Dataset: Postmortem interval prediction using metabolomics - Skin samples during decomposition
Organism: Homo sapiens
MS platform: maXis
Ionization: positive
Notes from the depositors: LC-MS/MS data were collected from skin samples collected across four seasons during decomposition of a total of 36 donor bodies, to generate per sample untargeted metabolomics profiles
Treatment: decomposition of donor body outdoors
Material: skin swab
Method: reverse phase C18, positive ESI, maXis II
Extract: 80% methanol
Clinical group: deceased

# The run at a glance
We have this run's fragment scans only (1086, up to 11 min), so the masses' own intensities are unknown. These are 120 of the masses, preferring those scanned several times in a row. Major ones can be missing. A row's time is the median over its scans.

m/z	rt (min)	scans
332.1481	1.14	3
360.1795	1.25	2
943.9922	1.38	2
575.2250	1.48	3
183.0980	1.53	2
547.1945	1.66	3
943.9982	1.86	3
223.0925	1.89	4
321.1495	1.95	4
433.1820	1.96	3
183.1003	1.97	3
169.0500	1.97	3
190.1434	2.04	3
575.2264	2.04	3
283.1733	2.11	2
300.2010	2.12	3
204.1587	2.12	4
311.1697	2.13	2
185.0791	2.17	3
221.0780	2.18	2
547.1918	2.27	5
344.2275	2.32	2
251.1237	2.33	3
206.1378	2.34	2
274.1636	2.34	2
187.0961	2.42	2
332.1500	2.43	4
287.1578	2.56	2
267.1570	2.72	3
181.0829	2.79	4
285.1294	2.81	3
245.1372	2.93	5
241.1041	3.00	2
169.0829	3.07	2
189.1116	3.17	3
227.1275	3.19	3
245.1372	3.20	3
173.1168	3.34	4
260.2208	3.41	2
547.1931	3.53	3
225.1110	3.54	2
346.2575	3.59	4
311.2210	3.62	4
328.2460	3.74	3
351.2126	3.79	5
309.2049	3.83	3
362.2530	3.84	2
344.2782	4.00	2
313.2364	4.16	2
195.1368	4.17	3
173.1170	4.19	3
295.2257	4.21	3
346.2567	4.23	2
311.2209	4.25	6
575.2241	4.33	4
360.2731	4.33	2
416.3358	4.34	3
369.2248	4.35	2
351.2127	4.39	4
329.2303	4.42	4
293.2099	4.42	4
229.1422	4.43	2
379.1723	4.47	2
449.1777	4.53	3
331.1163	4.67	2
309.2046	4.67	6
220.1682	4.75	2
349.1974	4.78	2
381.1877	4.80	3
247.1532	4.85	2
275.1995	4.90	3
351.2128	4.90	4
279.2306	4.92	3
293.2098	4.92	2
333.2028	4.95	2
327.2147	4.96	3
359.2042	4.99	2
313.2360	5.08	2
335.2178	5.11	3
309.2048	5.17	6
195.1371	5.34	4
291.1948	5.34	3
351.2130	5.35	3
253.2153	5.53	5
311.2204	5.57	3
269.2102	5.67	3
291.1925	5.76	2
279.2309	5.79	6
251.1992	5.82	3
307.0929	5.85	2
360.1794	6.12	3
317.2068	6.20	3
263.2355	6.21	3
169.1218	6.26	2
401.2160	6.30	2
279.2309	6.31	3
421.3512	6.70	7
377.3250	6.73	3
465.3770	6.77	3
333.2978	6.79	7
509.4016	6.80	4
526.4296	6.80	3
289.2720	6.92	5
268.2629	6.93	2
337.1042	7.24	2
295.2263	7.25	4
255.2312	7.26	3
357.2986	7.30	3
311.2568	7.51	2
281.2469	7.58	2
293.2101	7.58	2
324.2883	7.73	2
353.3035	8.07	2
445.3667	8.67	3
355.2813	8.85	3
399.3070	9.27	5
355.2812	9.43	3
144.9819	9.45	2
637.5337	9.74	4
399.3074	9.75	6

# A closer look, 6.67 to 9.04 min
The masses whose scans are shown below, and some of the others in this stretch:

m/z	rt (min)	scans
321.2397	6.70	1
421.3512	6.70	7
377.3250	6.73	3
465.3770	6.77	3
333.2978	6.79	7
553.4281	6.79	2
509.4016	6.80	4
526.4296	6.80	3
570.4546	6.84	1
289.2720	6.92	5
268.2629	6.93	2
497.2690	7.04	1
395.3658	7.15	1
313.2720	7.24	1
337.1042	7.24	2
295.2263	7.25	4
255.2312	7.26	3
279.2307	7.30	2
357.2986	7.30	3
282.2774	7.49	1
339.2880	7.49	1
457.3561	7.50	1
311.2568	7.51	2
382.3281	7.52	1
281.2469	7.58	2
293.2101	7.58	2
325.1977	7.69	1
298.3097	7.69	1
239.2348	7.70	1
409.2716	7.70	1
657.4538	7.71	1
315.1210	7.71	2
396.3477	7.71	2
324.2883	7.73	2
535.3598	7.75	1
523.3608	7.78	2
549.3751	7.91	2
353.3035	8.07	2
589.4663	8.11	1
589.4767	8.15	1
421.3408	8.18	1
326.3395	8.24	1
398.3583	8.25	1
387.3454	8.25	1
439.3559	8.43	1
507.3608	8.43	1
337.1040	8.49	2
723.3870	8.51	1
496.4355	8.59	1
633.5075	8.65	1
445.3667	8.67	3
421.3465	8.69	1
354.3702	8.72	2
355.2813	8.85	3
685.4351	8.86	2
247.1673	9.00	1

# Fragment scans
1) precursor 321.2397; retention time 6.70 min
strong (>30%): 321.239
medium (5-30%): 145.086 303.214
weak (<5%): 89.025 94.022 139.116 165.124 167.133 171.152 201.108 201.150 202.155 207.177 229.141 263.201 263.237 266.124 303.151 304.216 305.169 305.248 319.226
The ion is C18H34NaO3+. Another ion of the same compound would help confirm this.
Fragment ions: 89.025 C3H5O3+; 145.086 C7H13O3+; 165.124 C9H18NaO+; 201.150 C11H21O3+; 321.239 C18H34NaO3+ (precursor)

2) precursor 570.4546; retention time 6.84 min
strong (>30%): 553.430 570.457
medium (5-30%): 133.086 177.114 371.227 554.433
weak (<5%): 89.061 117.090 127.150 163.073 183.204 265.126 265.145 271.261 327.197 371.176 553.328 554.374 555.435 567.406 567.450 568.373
The ion is C29H64NO9+.
Fragment ions: 89.061 C4H9O2+; 117.090 C6H13O2+; 127.150 C9H19+; 133.086 C6H13O3+; 265.126 C11H21O7+; 265.145 C15H21O4+; 271.261 C17H35O2+; 371.227 C16H35O9+; 553.430 C29H61O9+ (NH3 lost); 570.457 C29H64NO9+ (precursor)

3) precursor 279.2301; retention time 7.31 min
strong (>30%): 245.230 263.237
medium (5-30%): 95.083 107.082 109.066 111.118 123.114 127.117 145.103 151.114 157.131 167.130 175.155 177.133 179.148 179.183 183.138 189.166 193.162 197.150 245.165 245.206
Best ion formula, uncertain: C18H31O2+. Some main peaks are unassigned, so the spectrum may be mixed.

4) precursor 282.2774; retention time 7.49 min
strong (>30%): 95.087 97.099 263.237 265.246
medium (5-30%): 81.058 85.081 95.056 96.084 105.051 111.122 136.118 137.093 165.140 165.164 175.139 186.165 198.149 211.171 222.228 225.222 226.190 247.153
Fragments with one fitting formula: 97.099 C7H13+. Formula: undetermined. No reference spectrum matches.

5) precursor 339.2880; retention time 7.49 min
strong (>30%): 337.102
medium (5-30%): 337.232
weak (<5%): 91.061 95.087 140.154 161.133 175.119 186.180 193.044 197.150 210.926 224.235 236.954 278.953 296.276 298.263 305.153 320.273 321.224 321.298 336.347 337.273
The ion is C21H39O3+. A better scan would help confirm this. Some main peaks are unassigned, so the spectrum may be mixed.

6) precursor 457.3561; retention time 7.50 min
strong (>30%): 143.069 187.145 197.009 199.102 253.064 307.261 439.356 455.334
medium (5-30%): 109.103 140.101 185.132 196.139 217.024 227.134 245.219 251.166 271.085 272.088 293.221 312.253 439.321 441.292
Fragments with one fitting formula: 109.103 C8H13+. Formula: undetermined. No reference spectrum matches.

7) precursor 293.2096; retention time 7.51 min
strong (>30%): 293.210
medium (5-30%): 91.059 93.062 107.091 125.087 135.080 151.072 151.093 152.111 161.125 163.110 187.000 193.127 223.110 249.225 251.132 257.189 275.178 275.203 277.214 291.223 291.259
Best ion formula, uncertain: C18H29O3+.

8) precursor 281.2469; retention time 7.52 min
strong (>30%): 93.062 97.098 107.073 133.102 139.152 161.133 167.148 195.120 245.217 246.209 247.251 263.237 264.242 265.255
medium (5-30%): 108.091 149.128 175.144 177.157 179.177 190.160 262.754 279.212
Best ion formula, uncertain: C18H33O2+. Some main peaks are unassigned, so the spectrum may be mixed.

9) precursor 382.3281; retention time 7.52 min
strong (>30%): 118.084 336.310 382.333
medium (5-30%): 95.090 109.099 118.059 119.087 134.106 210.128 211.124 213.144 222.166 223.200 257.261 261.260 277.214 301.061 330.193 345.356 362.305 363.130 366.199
The ion is C23H44NO3+. A better scan would help confirm this. Some main peaks are unassigned, so the spectrum may be mixed.

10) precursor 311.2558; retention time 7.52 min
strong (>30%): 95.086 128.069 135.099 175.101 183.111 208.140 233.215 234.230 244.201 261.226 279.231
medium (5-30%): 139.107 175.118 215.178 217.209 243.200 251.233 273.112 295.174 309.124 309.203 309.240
Best ion formula, uncertain: C19H35O3+. A better scan would help confirm this.

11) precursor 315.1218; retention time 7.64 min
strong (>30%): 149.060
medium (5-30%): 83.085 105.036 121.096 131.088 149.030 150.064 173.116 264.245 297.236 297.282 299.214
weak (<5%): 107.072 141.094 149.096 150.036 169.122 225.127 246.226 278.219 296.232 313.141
Tentatively Diethylene glycol dibenzoate, O=C(OCCOCCOC(=O)c1ccccc1)c1ccccc1 or a related isomer (C18H18O5, [M+H]+).
Chance of each structure for C18H18O5 [M+H]+: 43% Diethylene glycol dibenzoate, O=C(OCCOCCOC(=O)c1ccccc1)c1ccccc1; 57% other
Fragment ions: 83.085 C6H11+; 107.072 C4H11O3+; 149.060 C9H9O2+; 149.096 C10H13O+

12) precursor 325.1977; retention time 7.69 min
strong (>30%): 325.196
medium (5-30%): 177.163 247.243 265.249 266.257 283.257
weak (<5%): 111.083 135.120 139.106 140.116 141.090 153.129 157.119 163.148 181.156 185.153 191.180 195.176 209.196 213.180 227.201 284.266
Best ion formula, uncertain: C25H25+. Possibly formed in the source.

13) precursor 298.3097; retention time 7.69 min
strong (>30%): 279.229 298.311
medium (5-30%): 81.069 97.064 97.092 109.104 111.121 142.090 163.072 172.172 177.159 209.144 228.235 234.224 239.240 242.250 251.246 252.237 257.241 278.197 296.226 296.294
Best ion formula, uncertain: C19H40NO+.

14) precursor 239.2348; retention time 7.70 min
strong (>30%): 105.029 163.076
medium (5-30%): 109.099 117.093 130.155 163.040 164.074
Best ion formula, uncertain: C16H31O+. A better scan would help confirm this. Some main peaks are unassigned, so the spectrum may be mixed.

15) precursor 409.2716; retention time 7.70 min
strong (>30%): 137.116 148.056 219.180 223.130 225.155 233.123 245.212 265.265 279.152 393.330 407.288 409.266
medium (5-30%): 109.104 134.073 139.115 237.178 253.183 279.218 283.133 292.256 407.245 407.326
Best ion formula, uncertain: C25H38NaO3+. Another ion of the same compound would help confirm this. Some main peaks are unassigned, so the spectrum may be mixed.

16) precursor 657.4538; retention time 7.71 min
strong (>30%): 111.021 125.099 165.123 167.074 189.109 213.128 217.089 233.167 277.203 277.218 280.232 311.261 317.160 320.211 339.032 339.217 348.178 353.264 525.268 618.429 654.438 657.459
The ion is C34H66NaO10+. Likely class: Fatty Acyls. Another ion of the same compound would help confirm this.
Fragment ions: 213.128 C15H17O+; 277.203 C14H29O5+; 277.218 C18H29O2+; 311.261 C19H35O3+; 353.264 C19H38NaO4+; 657.459 C34H66NaO10+ (precursor)

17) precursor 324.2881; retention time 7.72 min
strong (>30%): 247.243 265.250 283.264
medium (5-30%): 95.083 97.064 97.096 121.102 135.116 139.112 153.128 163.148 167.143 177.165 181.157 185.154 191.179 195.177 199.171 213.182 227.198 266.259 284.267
Best ion formula, uncertain: C20H38NO2+.
Fragment ions: 97.064 C6H9O+; 121.102 C9H13+; 135.116 C10H15+; 139.112 C9H15O+; 153.128 C10H17O+; 163.148 C12H19+; 167.143 C11H19O+; 177.165 C13H21+; 181.157 C12H21O+; 185.154 C11H21O2+; 191.179 C14H23+; 199.171 C12H23O2+; 227.198 C14H27O2+ (C6H11N lost); 247.243 C18H31+ (C2H7NO2 lost); 265.250 C18H33O+ (C2H5NO lost); 283.264 C18H35O2+ (C2H3N lost)

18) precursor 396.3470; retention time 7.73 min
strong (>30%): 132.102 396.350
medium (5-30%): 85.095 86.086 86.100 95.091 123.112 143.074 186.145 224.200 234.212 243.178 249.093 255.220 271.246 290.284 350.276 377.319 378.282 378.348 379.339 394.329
Best ion formula, uncertain: C24H46NO3+.

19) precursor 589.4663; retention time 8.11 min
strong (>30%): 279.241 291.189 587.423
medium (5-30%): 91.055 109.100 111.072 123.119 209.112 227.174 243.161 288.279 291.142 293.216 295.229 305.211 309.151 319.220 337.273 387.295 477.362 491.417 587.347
Fragments with one fitting formula: 91.055 C7H7+. Commonly read as 91.055 (benzyl or tropylium), though other structures fit. Formula: undetermined. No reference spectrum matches.

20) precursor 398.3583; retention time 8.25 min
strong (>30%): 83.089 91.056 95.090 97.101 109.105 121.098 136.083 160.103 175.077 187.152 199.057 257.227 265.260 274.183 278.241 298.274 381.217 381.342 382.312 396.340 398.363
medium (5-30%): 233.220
Best ion formula, uncertain: C24H48NO3+. A better scan would help confirm this. Some main peaks are unassigned, so the spectrum may be mixed.

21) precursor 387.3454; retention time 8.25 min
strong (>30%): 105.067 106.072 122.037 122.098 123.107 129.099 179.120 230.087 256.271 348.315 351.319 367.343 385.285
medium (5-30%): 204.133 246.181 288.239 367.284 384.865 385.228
Precursor loses HF to 367.343. Fragments with one fitting formula: 122.098 C8H12N+. Formula: undetermined. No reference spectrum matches.

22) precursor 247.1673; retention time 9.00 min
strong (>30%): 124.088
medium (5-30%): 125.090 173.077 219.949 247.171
Best ion formula, uncertain: C12H19N6+. A better scan would help confirm this.
Fragment ions: 124.088 C6H10N3+

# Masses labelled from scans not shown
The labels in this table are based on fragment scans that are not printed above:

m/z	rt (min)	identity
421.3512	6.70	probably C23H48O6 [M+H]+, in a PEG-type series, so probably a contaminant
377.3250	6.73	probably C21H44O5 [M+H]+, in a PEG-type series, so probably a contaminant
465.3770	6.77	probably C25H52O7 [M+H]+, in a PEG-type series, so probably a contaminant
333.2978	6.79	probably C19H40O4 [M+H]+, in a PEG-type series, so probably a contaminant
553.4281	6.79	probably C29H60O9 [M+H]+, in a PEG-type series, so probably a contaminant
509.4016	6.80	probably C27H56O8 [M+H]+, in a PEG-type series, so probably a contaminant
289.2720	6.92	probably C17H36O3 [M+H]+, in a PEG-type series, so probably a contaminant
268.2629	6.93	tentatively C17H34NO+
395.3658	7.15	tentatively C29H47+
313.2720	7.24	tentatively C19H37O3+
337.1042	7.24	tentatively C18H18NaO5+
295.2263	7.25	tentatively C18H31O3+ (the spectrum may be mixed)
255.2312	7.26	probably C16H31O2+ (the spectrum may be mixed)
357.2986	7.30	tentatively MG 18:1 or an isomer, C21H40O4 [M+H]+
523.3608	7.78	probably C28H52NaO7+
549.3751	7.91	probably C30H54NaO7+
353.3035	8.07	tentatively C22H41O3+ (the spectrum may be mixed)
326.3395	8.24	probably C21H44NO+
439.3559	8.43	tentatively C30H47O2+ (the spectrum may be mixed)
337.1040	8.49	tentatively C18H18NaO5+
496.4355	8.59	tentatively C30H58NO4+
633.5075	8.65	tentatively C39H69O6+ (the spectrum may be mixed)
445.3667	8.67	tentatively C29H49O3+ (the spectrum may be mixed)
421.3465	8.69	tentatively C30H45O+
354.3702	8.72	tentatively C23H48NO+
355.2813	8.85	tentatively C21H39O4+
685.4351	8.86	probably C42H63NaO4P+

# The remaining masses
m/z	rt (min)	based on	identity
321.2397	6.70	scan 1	probably C18H34NaO3+
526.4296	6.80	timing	probably [M+NH4]+ of the molecule that gives 509.4016 (C27H56O8), in a PEG-type series, so probably a contaminant
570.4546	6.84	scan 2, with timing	probably [M+NH4]+ of the molecule that gives 553.4281 (C29H60O9), in a PEG-type series, so probably a contaminant
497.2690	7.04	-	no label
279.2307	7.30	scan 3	tentatively C18H31O2+ (the spectrum may be mixed)
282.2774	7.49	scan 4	no label
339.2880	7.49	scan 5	probably C21H39O3+ (the spectrum may be mixed)
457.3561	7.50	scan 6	no label
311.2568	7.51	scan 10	tentatively C19H35O3+
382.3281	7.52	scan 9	probably C23H44NO3+ (the spectrum may be mixed)
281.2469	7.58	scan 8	tentatively C18H33O2+ (the spectrum may be mixed)
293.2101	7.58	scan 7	tentatively C18H29O3+
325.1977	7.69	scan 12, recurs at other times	tentatively C25H25+ (perhaps background, or a peak's tail)
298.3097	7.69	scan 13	tentatively C19H40NO+
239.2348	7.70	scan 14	tentatively C16H31O+ (the spectrum may be mixed)
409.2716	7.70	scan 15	tentatively C25H38NaO3+ (the spectrum may be mixed)
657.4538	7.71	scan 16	probably C34H66NaO10+
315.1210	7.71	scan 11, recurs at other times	tentatively Diethylene glycol dibenzoate or an isomer, C18H18O5 [M+H]+, usually a lab contaminant (perhaps background, or a peak's tail)
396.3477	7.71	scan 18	tentatively C24H46NO3+
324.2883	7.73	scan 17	tentatively C20H38NO2+
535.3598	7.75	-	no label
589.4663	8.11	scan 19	no label
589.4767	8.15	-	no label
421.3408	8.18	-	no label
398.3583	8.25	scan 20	tentatively C24H48NO3+ (the spectrum may be mixed)
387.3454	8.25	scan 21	no label
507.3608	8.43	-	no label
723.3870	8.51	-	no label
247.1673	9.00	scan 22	tentatively C12H19N6+

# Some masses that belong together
- At 6.79 min, 2 masses probably come from one molecule, C29H60O9, in a PEG-type series, so probably a contaminant: 553.4281 [M+H]+ and 570.4546 [M+NH4]+.
- At 6.80 min, 2 masses probably come from one molecule, C27H56O8, in a PEG-type series, so probably a contaminant: 509.4016 [M+H]+ and 526.4296 [M+NH4]+.